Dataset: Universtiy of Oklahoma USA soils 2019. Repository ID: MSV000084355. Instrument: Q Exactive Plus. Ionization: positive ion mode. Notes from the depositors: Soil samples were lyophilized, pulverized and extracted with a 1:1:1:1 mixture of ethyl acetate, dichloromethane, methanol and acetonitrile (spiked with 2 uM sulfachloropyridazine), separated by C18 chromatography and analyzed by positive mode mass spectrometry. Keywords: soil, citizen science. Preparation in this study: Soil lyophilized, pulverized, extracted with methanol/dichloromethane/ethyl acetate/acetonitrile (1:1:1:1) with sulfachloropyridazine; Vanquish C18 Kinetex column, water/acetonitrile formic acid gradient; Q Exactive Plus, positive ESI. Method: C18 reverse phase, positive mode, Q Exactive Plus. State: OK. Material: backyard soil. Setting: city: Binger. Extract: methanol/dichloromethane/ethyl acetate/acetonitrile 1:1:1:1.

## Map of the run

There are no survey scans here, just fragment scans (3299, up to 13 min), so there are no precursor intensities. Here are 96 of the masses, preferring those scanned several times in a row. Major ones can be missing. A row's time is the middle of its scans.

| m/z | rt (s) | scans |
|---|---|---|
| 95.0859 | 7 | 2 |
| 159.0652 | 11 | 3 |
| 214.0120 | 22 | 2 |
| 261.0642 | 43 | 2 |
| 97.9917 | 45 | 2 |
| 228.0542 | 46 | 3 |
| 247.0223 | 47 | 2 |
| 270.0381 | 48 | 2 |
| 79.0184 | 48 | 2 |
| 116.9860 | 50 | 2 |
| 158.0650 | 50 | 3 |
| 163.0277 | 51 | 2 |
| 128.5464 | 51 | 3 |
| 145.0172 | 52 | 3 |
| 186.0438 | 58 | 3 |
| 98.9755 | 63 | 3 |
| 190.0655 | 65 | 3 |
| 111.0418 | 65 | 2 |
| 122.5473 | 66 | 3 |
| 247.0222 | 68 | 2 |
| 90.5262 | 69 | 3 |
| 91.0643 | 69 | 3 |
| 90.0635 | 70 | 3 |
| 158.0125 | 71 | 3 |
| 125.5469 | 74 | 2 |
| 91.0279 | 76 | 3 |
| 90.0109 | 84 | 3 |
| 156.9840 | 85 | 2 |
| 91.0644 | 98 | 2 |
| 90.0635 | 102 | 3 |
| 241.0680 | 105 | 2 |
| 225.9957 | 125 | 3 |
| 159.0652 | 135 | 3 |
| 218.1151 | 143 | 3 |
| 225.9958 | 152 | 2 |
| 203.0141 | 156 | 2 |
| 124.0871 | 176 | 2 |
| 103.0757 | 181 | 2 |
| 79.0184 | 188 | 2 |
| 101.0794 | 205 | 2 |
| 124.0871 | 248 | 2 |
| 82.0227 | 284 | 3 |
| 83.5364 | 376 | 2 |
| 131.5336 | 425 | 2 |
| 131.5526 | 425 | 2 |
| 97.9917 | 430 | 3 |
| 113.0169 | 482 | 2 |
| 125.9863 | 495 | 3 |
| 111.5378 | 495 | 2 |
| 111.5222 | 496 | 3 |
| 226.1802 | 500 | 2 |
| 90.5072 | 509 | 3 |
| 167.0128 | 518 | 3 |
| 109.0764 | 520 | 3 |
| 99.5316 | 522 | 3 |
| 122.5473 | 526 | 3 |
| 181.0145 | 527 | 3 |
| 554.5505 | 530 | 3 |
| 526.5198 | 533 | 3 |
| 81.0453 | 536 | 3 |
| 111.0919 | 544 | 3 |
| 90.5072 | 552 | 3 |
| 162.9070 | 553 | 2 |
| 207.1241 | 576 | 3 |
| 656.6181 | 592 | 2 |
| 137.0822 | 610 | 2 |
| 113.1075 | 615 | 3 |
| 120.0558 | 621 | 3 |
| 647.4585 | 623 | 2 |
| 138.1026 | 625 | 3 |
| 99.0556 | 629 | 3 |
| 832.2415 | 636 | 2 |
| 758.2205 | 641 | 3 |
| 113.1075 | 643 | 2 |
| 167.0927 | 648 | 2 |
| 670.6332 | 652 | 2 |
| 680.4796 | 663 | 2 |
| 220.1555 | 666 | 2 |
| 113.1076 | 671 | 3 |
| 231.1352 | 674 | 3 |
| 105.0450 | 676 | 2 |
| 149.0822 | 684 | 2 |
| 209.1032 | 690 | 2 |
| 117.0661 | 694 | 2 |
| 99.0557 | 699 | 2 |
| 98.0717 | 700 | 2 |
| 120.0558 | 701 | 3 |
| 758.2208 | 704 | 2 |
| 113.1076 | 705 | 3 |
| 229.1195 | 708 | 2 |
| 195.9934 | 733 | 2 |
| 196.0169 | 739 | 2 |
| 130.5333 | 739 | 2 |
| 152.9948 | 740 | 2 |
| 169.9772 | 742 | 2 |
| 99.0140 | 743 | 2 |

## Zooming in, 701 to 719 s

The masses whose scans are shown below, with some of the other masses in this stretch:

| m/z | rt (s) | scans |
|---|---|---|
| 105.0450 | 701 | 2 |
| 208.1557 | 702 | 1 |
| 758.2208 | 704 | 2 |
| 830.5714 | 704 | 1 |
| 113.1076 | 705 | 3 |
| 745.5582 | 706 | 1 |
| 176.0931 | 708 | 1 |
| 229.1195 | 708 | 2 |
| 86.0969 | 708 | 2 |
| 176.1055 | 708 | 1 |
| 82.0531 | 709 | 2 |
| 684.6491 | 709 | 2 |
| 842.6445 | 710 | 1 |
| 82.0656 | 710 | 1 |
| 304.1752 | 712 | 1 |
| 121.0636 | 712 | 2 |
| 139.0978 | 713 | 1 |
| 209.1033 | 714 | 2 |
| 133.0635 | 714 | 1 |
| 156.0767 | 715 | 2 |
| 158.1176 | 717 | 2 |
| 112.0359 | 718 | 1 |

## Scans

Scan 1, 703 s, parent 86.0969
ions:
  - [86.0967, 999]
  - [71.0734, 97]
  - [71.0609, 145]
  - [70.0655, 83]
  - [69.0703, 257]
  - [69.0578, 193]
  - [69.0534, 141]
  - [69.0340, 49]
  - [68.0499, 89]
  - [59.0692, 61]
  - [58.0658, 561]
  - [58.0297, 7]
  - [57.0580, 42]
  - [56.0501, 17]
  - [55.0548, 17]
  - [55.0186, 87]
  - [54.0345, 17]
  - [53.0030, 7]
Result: Mass differences fit NH3 to 69.0703, C2H4 to 58.0658. C5H12N+; most likely C5H11N as [M+H]+. No structure assigned. (p = 0.78). Likely class: Organonitrogen compounds.
Ranked candidates for C5H11N [M+H]+: pentan-3-imine, CCC(=N)CC 6%; pentan-2-imine, CCCC(C)=N 4%; something else 90%

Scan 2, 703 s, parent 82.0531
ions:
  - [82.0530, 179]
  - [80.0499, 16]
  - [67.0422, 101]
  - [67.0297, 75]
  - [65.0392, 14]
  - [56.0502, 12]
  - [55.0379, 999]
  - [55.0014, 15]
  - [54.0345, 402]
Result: Small ions: 67.0297 C3H3N2+, 54.0345 C3H4N+.

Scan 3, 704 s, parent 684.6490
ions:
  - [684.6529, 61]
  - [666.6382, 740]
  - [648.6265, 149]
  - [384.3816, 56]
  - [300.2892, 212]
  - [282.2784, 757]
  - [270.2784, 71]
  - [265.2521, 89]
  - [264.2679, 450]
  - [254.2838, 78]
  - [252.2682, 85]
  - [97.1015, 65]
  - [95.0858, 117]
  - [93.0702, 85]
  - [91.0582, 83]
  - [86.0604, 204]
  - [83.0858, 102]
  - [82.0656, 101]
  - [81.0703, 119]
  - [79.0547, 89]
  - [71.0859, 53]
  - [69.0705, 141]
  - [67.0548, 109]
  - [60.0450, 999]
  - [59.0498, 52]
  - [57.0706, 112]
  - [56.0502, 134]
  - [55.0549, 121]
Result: C42H86NO5+; most likely C42H85NO5 as [M+H]+. No structure assigned. (p = 0.98) Likely class: Sphingolipids.

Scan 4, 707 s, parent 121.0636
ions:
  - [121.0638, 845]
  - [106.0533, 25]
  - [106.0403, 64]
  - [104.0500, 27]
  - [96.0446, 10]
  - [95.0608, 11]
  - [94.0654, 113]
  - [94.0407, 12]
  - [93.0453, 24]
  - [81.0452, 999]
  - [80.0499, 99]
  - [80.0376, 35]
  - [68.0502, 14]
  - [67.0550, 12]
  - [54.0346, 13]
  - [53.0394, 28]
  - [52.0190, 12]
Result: Small ions: 106.0403 C5H4N3+, 81.0452 C4H5N2+, 80.0499 C5H6N+.

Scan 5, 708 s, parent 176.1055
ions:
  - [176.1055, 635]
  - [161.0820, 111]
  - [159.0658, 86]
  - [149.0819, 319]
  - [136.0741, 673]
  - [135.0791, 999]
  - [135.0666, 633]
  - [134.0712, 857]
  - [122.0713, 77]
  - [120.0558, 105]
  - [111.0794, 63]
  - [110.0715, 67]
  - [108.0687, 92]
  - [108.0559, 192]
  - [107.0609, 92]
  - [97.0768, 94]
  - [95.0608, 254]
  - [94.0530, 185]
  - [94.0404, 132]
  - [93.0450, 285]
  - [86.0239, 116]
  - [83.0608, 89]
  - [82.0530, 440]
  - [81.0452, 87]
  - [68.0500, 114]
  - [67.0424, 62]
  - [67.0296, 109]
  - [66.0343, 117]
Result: Small ions: 135.0666 C6H7N4+, 134.0712 C7H8N3+, 108.0559 C5H6N3+, 68.0500 C4H6N+, 66.0343 C4H4N+.

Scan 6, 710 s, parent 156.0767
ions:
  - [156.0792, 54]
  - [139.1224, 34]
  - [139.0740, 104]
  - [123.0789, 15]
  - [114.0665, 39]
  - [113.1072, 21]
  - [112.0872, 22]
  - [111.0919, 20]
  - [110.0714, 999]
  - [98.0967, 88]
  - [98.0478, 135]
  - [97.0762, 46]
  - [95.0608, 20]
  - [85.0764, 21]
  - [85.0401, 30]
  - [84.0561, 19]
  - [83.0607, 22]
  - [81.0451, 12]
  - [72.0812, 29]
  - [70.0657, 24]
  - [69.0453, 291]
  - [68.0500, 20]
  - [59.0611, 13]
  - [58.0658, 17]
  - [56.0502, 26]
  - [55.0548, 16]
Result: Mass differences fit CH2O2 to 110.0714. Likely histidine, NC(Cc1c[nH]cn1)C(=O)O (C6H9N3O2, [M+H]+). (p = 0.76).
Ranked candidates for C6H9N3O2 [M+H]+: histidine, NC(Cc1c[nH]cn1)C(=O)O 76%; something else 24%

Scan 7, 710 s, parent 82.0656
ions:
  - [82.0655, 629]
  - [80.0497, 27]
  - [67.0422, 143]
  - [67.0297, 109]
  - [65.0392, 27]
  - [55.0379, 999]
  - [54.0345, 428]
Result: Mass differences fit C2H4 to 54.0345. C5H8N+; most likely C5H7N as [M+H]+. No structure assigned.

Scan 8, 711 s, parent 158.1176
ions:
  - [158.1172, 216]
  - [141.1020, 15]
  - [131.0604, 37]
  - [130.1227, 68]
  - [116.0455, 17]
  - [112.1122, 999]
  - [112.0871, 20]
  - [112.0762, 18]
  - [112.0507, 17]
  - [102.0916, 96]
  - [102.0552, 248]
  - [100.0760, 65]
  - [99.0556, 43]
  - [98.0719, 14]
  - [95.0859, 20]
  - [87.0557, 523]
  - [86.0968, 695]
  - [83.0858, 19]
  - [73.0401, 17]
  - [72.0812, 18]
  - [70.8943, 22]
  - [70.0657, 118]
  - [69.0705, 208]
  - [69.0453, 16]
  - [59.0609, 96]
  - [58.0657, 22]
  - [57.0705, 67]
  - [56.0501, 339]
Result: Mass differences fit CH2O2 to 112.1122, C4H8 to 102.0552. C8H16NO2+; most likely C8H15NO2 as [M+H]+. No structure assigned. (p = 0.86).
Ranked candidates for C8H15NO2 [M+H]+: 2-(ethenylamino)-4-methylpentanoic acid, C=CNC(CC(C)C)C(=O)O 13%; 2-methyl-4-(2-methylpropyl)-1,3-oxazolidin-5-one, CC(C)CC1NC(C)OC1=O 4%; something else 83%

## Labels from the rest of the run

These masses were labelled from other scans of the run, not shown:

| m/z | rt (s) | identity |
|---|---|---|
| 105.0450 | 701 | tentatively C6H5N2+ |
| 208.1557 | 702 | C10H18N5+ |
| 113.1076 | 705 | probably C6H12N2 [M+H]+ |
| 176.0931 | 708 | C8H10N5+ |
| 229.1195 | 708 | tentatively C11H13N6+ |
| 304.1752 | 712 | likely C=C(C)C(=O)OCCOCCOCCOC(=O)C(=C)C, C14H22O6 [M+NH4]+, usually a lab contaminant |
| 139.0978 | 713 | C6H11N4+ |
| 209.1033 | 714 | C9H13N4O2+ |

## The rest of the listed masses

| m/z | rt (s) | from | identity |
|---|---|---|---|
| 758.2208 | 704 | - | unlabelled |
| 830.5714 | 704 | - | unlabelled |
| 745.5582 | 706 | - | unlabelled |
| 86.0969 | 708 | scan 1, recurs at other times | probably C5H11N [M+H]+ (perhaps background, or a peak's tail) |
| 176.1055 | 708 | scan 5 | unlabelled |
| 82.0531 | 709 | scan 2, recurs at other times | unlabelled (perhaps background, or a peak's tail) |
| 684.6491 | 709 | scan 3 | probably C42H85NO5 [M+H]+ |
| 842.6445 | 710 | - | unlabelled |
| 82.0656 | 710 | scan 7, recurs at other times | probably C5H7N [M+H]+ (perhaps background, or a peak's tail) |
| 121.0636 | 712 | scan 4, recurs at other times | unlabelled (perhaps background, or a peak's tail) |
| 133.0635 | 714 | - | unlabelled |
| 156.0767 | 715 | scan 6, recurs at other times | likely histidine, C6H9N3O2 [M+H]+ (perhaps background, or a peak's tail) |
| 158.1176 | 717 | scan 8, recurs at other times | probably C8H15NO2 [M+H]+ (perhaps background, or a peak's tail) |
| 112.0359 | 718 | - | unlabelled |